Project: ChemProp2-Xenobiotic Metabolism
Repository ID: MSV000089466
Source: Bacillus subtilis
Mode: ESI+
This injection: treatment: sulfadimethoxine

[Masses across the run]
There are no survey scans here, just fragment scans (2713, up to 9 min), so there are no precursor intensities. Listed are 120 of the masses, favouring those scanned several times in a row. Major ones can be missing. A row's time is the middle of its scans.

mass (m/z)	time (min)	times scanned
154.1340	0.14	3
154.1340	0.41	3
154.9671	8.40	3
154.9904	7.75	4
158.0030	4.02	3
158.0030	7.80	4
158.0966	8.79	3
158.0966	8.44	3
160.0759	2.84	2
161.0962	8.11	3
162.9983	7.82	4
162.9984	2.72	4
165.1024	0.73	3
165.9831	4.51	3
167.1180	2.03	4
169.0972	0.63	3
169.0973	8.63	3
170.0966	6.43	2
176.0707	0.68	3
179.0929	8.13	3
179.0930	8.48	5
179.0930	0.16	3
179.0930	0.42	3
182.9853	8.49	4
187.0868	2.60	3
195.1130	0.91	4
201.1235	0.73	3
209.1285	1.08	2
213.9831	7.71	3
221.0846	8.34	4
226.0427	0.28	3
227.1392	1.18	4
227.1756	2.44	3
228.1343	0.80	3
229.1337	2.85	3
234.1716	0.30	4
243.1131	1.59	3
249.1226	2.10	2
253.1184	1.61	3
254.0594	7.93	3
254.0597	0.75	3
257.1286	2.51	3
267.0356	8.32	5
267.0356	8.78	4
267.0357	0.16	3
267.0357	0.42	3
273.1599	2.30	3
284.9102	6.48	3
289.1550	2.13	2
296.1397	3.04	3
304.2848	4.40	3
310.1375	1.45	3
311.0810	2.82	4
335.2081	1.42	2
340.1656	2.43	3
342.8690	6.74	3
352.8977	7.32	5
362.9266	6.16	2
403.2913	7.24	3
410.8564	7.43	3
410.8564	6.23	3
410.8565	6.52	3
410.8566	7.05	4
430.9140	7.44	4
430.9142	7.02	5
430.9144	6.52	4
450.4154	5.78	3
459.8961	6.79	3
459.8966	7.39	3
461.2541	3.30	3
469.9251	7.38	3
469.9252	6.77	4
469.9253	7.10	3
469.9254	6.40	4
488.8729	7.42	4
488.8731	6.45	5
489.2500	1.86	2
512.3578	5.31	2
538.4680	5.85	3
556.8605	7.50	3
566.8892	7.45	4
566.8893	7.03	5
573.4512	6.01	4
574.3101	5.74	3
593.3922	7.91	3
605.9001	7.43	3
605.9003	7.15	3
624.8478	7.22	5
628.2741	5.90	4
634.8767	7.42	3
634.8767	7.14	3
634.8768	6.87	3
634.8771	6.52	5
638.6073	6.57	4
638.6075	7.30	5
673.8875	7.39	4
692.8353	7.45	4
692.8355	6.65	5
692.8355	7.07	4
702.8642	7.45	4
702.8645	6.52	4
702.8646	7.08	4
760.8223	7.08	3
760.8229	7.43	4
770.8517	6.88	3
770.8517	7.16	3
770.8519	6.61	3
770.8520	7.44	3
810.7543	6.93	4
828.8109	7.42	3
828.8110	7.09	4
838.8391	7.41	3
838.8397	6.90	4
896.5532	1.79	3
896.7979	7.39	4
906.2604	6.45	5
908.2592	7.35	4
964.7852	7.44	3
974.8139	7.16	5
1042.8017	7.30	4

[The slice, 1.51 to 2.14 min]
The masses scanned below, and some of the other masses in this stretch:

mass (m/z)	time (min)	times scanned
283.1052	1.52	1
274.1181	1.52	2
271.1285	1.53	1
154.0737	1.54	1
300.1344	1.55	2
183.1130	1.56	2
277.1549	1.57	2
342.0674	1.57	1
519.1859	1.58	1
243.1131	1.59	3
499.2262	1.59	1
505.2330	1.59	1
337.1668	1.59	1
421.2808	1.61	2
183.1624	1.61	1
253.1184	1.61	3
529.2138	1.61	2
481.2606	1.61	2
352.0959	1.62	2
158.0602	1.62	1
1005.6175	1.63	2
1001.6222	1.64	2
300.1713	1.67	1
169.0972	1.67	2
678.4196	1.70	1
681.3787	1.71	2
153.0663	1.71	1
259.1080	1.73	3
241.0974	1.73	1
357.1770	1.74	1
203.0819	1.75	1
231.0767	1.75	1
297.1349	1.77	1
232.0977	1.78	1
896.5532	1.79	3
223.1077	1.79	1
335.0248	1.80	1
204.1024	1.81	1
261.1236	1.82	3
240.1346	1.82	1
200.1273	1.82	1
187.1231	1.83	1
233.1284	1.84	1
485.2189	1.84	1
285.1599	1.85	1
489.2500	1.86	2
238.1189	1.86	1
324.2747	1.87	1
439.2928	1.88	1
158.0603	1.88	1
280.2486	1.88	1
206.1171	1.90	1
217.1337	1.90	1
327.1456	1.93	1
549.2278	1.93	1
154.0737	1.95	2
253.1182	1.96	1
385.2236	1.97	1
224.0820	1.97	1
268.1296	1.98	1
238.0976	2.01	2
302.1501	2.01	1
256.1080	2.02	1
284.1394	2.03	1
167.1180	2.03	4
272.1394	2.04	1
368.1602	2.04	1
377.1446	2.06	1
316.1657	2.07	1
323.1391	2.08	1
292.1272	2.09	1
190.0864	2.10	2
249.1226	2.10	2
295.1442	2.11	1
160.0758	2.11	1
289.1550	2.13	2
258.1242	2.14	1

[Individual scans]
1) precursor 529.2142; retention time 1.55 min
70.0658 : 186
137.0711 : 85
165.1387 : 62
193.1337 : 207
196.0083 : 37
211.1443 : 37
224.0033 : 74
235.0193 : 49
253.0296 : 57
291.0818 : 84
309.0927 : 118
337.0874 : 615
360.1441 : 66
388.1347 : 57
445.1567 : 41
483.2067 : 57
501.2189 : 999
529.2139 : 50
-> Losses from the precursor: CO to 501.2189. By mass alone: 165.1387 C10H17N2+, 137.0711 C7H9N2O+.

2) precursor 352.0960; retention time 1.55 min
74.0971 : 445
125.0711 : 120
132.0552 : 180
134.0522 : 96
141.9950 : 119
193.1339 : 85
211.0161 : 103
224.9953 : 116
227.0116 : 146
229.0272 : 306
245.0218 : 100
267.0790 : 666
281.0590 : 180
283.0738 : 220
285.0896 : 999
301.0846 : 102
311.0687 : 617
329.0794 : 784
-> Probably not a sample metabolite as such: iron adduct ion, FeC14H22N3O4+.

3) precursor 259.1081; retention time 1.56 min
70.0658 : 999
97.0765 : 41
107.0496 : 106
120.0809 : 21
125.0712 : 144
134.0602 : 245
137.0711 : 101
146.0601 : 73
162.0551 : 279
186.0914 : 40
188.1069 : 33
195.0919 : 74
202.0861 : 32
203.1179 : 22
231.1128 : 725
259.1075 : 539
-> C14H15N2O3+; most likely C14H14N2O3 as [M+H]+. No structure assigned.
Chance of each structure for C14H14N2O3 [M+H]+:
  O=C1NC(=Cc2ccc(O)cc2)C(=O)N2CCCC12 (in silico), p=0.13
  O=C1C(=Cc2ccccc2)NC(=O)C2(O)CCCN12, p=0.03
  something else, p=0.84
Fragment ions:
  259.1075 = precursor
  231.1128 = C13H15N2O2+ (loss of CO)
  195.0919 = C13H11N2+ (loss of CH2O2 + H2O)
  186.0914 = C12H12NO+ (loss of C2H3NO2)
  162.0551 = C9H8NO2+ (loss of C5H7NO)
  146.0601 = C9H8NO+
  137.0711 = C7H9N2O+
  134.0602 = C8H8NO+
  125.0712 = C6H9N2O+
  107.0496 = C7H7O+
  97.0765 = C5H9N2+
  70.0658 = C4H8N+

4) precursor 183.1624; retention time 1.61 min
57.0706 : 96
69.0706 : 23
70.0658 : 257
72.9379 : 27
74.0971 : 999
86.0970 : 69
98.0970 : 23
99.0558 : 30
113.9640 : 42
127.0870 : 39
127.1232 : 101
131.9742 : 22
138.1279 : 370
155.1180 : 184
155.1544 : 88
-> By mass alone: 155.1544 C9H19N2+, 138.1279 C9H16N+, 127.1232 C7H15N2+, 86.0970 C5H12N+.

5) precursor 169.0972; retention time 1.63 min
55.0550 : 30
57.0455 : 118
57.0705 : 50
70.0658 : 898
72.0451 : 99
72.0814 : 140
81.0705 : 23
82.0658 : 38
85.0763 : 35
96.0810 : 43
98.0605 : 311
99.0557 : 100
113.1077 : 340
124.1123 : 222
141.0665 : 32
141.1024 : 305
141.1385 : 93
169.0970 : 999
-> Tentatively Cyclo(-Ala-Pro), CC1N=C(O)C2CCCN2C1=O (C8H12N2O2, [M+H]+).
Chance of each structure for C8H12N2O2 [M+H]+:
  Cyclo(-Ala-Pro), CC1N=C(O)C2CCCN2C1=O, p=0.64
  3-methyl-6-propan-2-ylidenepiperazine-2,5-dione, CC(C)=C1NC(=O)C(C)NC1=O, p=0.03
  something else, p=0.33
Fragment ions:
  169.0970 = precursor
  141.1024 = C7H13N2O+ (loss of CO)
  113.1077 = C6H13N2+ (loss of C2O2)
  99.0557 = C4H7N2O+ (loss of C4H6O)
  98.0605 = C5H8NO+ (loss of C3H5NO)
  96.0810 = C6H10N+ (loss of C2H3NO2)
  82.0658 = C5H8N+ (loss of C3H5NO2)
  72.0814 = C4H10N+ (loss of C4H3NO2)
  72.0451 = C3H6NO+ (loss of C5H7NO)
  70.0658 = C4H8N+ (loss of C4H5NO2)
  57.0705 = C4H9+
  57.0455 = C2H5N2+

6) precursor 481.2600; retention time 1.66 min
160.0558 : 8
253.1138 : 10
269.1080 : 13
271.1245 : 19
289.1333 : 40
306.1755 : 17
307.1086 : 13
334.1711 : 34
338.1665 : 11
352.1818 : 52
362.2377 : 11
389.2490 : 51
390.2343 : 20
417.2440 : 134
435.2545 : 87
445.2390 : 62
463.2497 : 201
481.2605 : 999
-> Losses from the precursor: H2O to 463.2497, 2 H2O to 445.2390, CH2O2 to 435.2545, CH2O2 + H2O to 417.2440.

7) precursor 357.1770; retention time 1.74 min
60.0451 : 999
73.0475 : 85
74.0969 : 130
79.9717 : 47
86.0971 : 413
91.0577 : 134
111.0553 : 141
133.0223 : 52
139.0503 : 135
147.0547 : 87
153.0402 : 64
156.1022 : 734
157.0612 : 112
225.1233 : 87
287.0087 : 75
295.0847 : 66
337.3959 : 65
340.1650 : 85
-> By mass alone: 157.0612 C6H9N2O3+, 156.1022 C8H14NO2+, 139.0503 C6H7N2O2+, 111.0553 C5H7N2O+, 74.0969 C4H12N+.

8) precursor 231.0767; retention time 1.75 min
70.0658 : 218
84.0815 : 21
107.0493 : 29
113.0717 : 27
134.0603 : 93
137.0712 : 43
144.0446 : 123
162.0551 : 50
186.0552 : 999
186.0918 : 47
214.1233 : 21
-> C12H11N2O3+; most likely C12H10N2O3 as [M+H]+. No structure assigned.
Fragment ions:
  186.0552 = C11H8NO2+ (loss of CH3NO)
  162.0551 = C9H8NO2+ (loss of C3H3NO)
  144.0446 = C9H6NO+ (loss of C3H5NO2)
  134.0603 = C8H8NO+ (loss of C4H3NO2)

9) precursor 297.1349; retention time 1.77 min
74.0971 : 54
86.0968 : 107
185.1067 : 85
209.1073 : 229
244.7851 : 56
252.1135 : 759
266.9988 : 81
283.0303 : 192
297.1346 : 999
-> Ion formula probably C16H17N4O2+.
Fragment ions:
  297.1346 = precursor
  252.1135 = C15H14N3O+ (loss of CH3NO)
  209.1073 = C14H13N2+ (loss of C2H4N2O2)

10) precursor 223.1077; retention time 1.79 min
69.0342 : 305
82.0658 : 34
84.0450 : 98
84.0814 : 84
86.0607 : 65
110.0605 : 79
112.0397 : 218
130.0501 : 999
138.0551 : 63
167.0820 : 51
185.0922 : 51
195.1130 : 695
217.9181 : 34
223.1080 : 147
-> Ion formula probably C11H15N2O3+.
Fragment ions:
  223.1080 = precursor
  195.1130 = C10H15N2O2+ (loss of CO)
  185.0922 = C8H13N2O3+ (loss of C3H2)
  167.0820 = C8H11N2O2+ (loss of C3H4O)
  138.0551 = C7H8NO2+ (loss of C4H7NO)
  130.0501 = C5H8NO3+ (loss of C6H7N)
  112.0397 = C5H6NO2+
  110.0605 = C6H8NO+
  86.0607 = C4H8NO+
  84.0814 = C5H10N+
  84.0450 = C4H6NO+
  69.0342 = C4H5O+

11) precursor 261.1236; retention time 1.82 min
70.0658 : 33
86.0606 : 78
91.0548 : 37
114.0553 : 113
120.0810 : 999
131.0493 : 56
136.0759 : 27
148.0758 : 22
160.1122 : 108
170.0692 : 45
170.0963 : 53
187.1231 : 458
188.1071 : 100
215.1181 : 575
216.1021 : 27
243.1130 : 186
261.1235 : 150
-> Likely cyclo(-L-Phe-D-6-Hyp), O=C1C(Cc2ccccc2)N=C(O)C2(O)CCCN12 or a close isomer (C14H16N2O3, [M+H]+).
Fragment ions:
  261.1235 = precursor
  243.1130 = C14H15N2O2+ (loss of H2O)
  215.1181 = C13H15N2O+ (loss of CH2O2)
  188.1071 = C12H14NO+ (loss of C2H3NO2)
  187.1231 = C12H15N2+ (loss of C2H2O3)
  170.0963 = C12H12N+ (loss of C2H5NO3)
  160.1122 = C11H14N+
  131.0493 = C9H7O+
  120.0810 = C8H10N+
  114.0553 = C5H8NO2+
  86.0606 = C4H8NO+

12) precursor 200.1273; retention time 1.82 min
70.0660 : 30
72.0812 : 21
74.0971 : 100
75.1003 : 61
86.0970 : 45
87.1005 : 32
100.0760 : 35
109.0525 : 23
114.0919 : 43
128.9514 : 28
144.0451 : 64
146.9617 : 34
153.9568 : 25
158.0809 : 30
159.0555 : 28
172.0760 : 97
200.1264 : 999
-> Losses from the precursor: C3H6 to 158.0809. By mass alone: 114.0919 C6H12NO+, 100.0760 C5H10NO+, 86.0970 C5H12N+, 72.0812 C4H10N+.

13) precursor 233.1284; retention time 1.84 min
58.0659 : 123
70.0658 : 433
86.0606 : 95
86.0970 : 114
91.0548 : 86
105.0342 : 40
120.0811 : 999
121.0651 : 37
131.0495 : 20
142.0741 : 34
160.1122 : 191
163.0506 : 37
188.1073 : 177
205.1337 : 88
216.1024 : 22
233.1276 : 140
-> C13H17N2O2+; most likely C13H16N2O2 as [M+H]+. No structure assigned.
Chance of each structure for C13H16N2O2 [M+H]+:
  3-benzyl-6-ethylpiperazine-2,5-dione, CCC1NC(=O)C(Cc2ccccc2)NC1=O, p=0.30
  6-benzyl-3,3-dimethylpiperazine-2,5-dione, CC1(C)NC(=O)C(Cc2ccccc2)NC1=O, p=0.06
  6-ethyl-3-methyl-3-phenylpiperazine-2,5-dione, CCC1NC(=O)C(C)(c2ccccc2)NC1=O, p=0.03
  something else, p=0.61
Fragment ions:
  233.1276 = precursor
  205.1337 = C12H17N2O+ (loss of CO)
  188.1073 = C12H14NO+ (loss of CH3NO)
  160.1122 = C11H14N+ (loss of C2H3NO2)
  120.0811 = C8H10N+
  105.0342 = C7H5O+
  91.0548 = C7H7+
  86.0970 = C5H12N+
  86.0606 = C4H8NO+
  70.0658 = C4H8N+
  58.0659 = C3H8N+

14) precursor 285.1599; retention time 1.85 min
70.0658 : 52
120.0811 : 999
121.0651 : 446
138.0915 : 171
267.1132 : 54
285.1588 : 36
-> Tentatively 2-amino-N-[2-(4-hydroxyphenyl)ethyl]-3-phenylpropanamide, NC(Cc1ccccc1)C(=O)NCCc1ccc(O)cc1 (C17H20N2O2, [M+H]+).
Chance of each structure for C17H20N2O2 [M+H]+:
  2-amino-N-[2-(4-hydroxyphenyl)ethyl]-3-phenylpropanamide, NC(Cc1ccccc1)C(=O)NCCc1ccc(O)cc1, p=0.63
  something else, p=0.37
Fragment ions:
  285.1588 = precursor
  138.0915 = C8H12NO+
  121.0651 = C8H9O+
  120.0811 = C8H10N+
  70.0658 = C4H8N+

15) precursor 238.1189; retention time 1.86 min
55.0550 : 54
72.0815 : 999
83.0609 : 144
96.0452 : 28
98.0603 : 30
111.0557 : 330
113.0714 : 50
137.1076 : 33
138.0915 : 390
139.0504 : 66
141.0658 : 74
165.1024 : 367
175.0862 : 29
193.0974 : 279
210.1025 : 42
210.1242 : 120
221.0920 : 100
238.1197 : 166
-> C11H16N3O3+; most likely C11H15N3O3 as [M+H]+. No structure assigned.
Fragment ions:
  238.1197 = precursor
  221.0920 = C11H13N2O3+ (loss of NH3)
  210.1242 = C10H16N3O2+ (loss of CO)
  193.0974 = C10H13N2O2+ (loss of CH3NO)
  165.1024 = C9H13N2O+ (loss of C2H3NO2)
  141.0658 = C6H9N2O2+ (loss of C5H7NO)
  139.0504 = C6H7N2O2+ (loss of C5H9NO)
  138.0915 = C8H12NO+
  113.0714 = C5H9N2O+
  111.0557 = C5H7N2O+
  83.0609 = C4H7N2+
  72.0815 = C4H10N+
  55.0550 = C4H7+

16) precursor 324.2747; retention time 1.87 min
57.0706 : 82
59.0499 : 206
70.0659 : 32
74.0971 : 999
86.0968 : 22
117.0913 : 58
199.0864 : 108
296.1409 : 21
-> Ion formula probably C16H38NO5+.
Fragment ions:
  117.0913 = C6H13O2+
  59.0499 = C3H7O+
  57.0706 = C4H9+

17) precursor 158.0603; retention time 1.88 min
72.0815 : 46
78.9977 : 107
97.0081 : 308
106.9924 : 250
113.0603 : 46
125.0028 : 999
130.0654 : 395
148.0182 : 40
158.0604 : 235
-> The ion is C10H8NO+.

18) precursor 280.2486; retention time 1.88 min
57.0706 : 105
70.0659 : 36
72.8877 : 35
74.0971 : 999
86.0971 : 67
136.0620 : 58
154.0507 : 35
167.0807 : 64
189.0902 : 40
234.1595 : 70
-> No confident match or formula.

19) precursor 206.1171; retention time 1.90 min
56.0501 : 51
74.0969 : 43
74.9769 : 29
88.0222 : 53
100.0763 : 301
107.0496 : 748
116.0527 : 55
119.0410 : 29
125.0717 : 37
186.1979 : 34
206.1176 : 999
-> By mass alone: 107.0496 C7H7O+, 100.0763 C5H10NO+, 74.0969 C4H12N+, 56.0501 C3H6N+. Candidate ion formulas, none certain: C12H16NO2+, score 0.39.

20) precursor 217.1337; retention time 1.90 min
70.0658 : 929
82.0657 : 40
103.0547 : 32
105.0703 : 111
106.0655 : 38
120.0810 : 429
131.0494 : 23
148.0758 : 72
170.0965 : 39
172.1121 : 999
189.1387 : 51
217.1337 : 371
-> C13H17N2O+; most likely C13H16N2O as [M+H]+. No structure assigned.
Fragment ions:
  217.1337 = precursor
  189.1387 = C12H17N2+ (loss of CO)
  172.1121 = C12H14N+ (loss of CH3NO)
  148.0758 = C9H10NO+ (loss of C4H7N)
  120.0810 = C8H10N+ (loss of C5H7NO)
  105.0703 = C8H9+
  70.0658 = C4H8N+

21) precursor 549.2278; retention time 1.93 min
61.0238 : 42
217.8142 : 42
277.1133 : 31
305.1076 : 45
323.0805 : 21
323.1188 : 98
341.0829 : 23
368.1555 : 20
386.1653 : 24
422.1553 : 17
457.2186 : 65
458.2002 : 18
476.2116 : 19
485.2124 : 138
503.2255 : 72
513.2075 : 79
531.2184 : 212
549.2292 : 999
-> Losses from the precursor: H2O to 531.2184, 2 H2O to 513.2075, CH2O2 + H2O to 485.2124. Candidate ion formulas, none certain: C27H35ClFN4O5+, score 0.16.

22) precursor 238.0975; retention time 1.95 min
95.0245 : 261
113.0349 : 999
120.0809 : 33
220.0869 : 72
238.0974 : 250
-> C14H12N3O+; most likely C14H11N3O as [M+H]+. No structure assigned. Much of the strong signal is not assigned to this ion.

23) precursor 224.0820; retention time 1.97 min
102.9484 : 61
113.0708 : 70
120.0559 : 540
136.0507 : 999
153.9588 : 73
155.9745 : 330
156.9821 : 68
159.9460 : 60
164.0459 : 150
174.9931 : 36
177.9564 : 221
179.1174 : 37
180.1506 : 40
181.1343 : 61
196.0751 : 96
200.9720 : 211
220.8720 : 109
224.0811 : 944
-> Ion formula probably C13H10N3O+.
Fragment ions:
  224.0811 = precursor
  136.0507 = C6H6N3O+ (loss of C7H4)
  120.0559 = C6H6N3+

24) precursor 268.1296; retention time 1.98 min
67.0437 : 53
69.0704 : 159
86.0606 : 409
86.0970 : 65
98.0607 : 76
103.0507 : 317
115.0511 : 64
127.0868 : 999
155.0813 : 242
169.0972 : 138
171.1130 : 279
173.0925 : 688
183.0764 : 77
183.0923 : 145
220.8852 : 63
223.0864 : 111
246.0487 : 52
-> Ion formula probably C12H18N3O4+.
Chance of each structure for C12H17N3O4 [M+H]+:
  CCCC1NC(=O)N(CC(=O)N2CCCC2=O)C1=O (in silico), p=0.16
  something else, p=0.84
Fragment ions:
  183.0764 = C8H11N2O3+ (loss of C4H7NO)
  173.0925 = C7H13N2O3+ (loss of C5H5NO)
  171.1130 = C8H15N2O2+ (loss of C4H3NO2)
  169.0972 = C8H13N2O2+ (loss of C4H5NO2)
  155.0813 = C7H11N2O2+
  127.0868 = C6H11N2O+
  115.0511 = C4H7N2O2+
  103.0507 = C3H7N2O2+
  98.0607 = C5H8NO+
  86.0970 = C5H12N+
  86.0606 = C4H8NO+
  69.0704 = C5H9+

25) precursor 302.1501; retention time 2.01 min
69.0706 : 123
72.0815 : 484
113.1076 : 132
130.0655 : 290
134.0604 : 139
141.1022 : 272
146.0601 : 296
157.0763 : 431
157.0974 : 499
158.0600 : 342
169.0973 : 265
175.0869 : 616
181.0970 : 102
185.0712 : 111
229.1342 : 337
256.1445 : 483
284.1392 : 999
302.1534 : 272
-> Tentatively CC(C)C1NC(=O)C2CC3(O)c4ccccc4NC3N2C1=O or a related isomer (C16H19N3O3, [M+H]+).
Fragment ions:
  302.1534 = precursor
  284.1392 = C16H18N3O2+ (loss of H2O)
  256.1445 = C15H18N3O+ (loss of CH2O2)
  229.1342 = C14H17N2O+ (loss of C2H3NO2)
  185.0712 = C11H9N2O+
  181.0970 = C9H13N2O2+
  175.0869 = C10H11N2O+
  169.0973 = C8H13N2O2+
  158.0600 = C10H8NO+
  157.0974 = C7H13N2O2+
  157.0763 = C10H9N2+
  146.0601 = C9H8NO+
  141.1022 = C7H13N2O+
  134.0604 = C8H8NO+
  130.0655 = C9H8N+
  113.1076 = C6H13N2+
  72.0815 = C4H10N+
  69.0706 = C5H9+

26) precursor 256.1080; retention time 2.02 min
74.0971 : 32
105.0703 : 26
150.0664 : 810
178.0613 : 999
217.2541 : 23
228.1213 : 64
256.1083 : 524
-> C14H14N3O2+; most likely C14H13N3O2 as [M+H]+. No structure assigned. This scan alone may not settle the call.
Fragment ions:
  256.1083 = precursor
  178.0613 = C8H8N3O2+ (loss of C6H6)
  150.0664 = C7H8N3O+

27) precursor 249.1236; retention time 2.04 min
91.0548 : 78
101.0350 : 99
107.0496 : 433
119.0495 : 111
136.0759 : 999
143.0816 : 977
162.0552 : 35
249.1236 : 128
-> Tentatively 5-[(4-hydroxyphenyl)methyl]-3-propylimidazolidine-2,4-dione, CCCN1C(=O)NC(Cc2ccc(O)cc2)C1=O (C13H16N2O3, [M+H]+).
Chance of each structure for C13H16N2O3 [M+H]+:
  5-[(4-hydroxyphenyl)methyl]-3-propylimidazolidine-2,4-dione, CCCN1C(=O)NC(Cc2ccc(O)cc2)C1=O, p=0.68
  something else, p=0.32
Fragment ions:
  249.1236 = precursor
  143.0816 = C6H11N2O2+
  136.0759 = C8H10NO+
  119.0495 = C8H7O+
  107.0496 = C7H7O+
  101.0350 = C3H5N2O2+
  91.0548 = C7H7+

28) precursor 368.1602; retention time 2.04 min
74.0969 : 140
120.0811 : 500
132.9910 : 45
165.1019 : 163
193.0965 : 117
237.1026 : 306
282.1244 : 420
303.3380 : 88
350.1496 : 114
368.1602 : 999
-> Losses from the precursor: H2O to 350.1496. By mass alone: 120.0811 C8H10N+, 74.0969 C4H12N+.

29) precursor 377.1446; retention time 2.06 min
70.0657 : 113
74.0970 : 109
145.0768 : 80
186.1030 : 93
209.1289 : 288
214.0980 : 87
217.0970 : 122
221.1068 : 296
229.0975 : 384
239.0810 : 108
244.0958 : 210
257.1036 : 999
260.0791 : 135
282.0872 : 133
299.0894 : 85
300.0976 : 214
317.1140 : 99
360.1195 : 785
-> Tentatively Riboflavin, Cc1cc2nc3c(=O)[nH]c(=O)nc-3n(CC(O)C(O)C(O)CO)c2cc1C (C17H20N4O6, [M+H]+).
Chance of each structure for C17H20N4O6 [M+H]+:
  Riboflavin, Cc1cc2nc3c(=O)[nH]c(=O)nc-3n(CC(O)C(O)C(O)CO)c2cc1C, p=0.67
  Cc1cc(CC(O)C(O)C(O)CO)c2nc3[nH]c(=O)[nH]c(=O)c3nc2c1C, p=0.07
  something else, p=0.26
Fragment ions:
  360.1195 = C17H18N3O6+ (loss of NH3)
  317.1140 = C16H17N2O5+ (loss of CH4N2O)
  300.0976 = C15H14N3O4+ (loss of C2H7NO2)
  282.0872 = C15H12N3O3+
  260.0791 = C13H12N2O4+•
  257.1036 = C13H13N4O2+
  244.0958 = C12H12N4O2+•
  239.0810 = C14H11N2O2+
  229.0975 = C13H13N2O2+
  221.1068 = C15H13N2+
  217.0970 = C12H13N2O2+
  214.0980 = C12H12N3O+
  209.1289 = C11H17N2O2+
  186.1030 = C11H12N3+
  145.0768 = C9H9N2+
  74.0970 = C4H12N+
  70.0657 = C4H8N+

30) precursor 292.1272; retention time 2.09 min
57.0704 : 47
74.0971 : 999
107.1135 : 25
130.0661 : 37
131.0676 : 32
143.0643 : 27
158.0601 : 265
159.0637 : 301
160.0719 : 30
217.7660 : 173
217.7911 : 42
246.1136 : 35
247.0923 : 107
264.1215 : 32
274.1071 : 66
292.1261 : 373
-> Ion formula probably C12H19N3NaO4+.
Chance of each structure for C12H19N3O4 [M+Na]+:
  NC(=O)CC(N)C(=O)N1CC2CCCC2C1C(=O)O, p=0.18
  something else, p=0.82
Fragment ions:
  292.1261 = precursor
  247.0923 = C10H14N3NaO3+•
  159.0637 = C5H12NaO4+
  158.0601 = C10H8NO+
  74.0971 = C4H12N+
  57.0704 = C4H9+

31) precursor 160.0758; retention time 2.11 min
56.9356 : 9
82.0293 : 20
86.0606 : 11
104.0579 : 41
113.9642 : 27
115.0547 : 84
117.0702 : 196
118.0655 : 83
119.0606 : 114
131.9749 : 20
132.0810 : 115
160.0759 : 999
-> C10H10NO+; most likely C10H9NO as [M+H]+. No structure assigned.
Fragment ions:
  160.0759 = precursor
  132.0810 = C9H10N+ (loss of CO)
  118.0655 = C8H8N+ (loss of C2H2O)
  117.0702 = C9H9+ (loss of HNCO)
  115.0547 = C9H7+ (loss of CH3NO)
  82.0293 = C4H4NO+ (loss of C6H6)

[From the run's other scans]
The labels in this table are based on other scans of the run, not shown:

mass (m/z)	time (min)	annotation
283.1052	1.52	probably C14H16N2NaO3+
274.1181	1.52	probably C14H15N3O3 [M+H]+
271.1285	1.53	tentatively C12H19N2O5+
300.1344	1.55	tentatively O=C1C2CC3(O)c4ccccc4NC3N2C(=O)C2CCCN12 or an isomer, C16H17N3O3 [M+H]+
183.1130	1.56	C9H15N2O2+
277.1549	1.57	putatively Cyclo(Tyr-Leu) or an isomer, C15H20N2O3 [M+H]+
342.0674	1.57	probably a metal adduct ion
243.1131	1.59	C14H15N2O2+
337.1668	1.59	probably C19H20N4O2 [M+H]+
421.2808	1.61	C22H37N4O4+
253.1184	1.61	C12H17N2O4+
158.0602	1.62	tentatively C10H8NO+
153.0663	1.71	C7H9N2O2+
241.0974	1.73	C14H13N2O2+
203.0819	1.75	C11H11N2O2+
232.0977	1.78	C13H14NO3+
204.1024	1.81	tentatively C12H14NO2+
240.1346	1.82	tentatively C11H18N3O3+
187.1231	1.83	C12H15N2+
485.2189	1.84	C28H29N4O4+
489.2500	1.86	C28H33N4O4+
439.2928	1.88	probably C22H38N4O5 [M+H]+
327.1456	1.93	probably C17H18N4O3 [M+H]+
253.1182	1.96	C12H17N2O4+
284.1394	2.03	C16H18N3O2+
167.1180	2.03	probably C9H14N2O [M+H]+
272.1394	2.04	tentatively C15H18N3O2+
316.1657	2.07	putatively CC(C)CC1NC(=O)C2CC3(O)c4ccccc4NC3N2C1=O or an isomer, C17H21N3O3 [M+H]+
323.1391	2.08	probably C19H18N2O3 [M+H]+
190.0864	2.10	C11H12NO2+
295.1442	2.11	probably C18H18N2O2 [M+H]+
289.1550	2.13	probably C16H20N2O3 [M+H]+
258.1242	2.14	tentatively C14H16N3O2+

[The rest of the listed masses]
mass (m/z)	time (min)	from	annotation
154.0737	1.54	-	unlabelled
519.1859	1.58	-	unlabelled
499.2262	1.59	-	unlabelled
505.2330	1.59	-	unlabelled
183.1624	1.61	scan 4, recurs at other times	unlabelled (perhaps background, or a peak's tail)
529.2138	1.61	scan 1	unlabelled
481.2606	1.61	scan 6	unlabelled
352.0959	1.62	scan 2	probably an iron adduct ion
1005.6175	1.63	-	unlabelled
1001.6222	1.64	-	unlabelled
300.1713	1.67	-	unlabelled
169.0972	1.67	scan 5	tentatively Cyclo(-Ala-Pro), C8H12N2O2 [M+H]+
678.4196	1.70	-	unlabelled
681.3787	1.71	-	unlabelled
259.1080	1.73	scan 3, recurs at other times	probably C14H14N2O3 [M+H]+ (perhaps background, or a peak's tail)
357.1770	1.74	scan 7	unlabelled
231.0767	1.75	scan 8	probably C12H10N2O3 [M+H]+
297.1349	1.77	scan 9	tentatively C16H17N4O2+
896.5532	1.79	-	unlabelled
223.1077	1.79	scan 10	tentatively C11H15N2O3+
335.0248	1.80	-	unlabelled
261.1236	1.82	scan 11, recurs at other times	likely cyclo(-L-Phe-D-6-Hyp) or an isomer, C14H16N2O3 [M+H]+ (perhaps background, or a peak's tail)
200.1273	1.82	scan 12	unlabelled
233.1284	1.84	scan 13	probably C13H16N2O2 [M+H]+
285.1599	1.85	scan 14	tentatively 2-amino-N-[2-(4-hydroxyphenyl)ethyl]-3-phenylpropanamide, C17H20N2O2 [M+H]+
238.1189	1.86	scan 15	probably C11H15N3O3 [M+H]+
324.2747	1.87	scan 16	tentatively C16H38NO5+
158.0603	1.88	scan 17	probably C10H8NO+
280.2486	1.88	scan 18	unlabelled
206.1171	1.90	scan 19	unlabelled
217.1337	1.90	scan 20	probably C13H16N2O [M+H]+
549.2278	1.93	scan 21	unlabelled
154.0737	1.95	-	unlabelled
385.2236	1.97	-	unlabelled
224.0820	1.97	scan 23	tentatively C13H10N3O+
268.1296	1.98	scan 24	tentatively C12H18N3O4+
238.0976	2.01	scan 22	probably C14H11N3O [M+H]+ (the spectrum may be mixed)
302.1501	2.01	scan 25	tentatively CC(C)C1NC(=O)C2CC3(O)c4ccccc4NC3N2C1=O or an isomer, C16H19N3O3 [M+H]+
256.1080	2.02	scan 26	probably C14H13N3O2 [M+H]+
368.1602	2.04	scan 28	unlabelled
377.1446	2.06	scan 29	tentatively Riboflavin, C17H20N4O6 [M+H]+
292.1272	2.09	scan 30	tentatively C12H19N3NaO4+
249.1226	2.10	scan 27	tentatively 5-[(4-hydroxyphenyl)methyl]-3-propylimidazolidine-2,4-dione, C13H16N2O3 [M+H]+
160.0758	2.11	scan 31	probably C10H9NO [M+H]+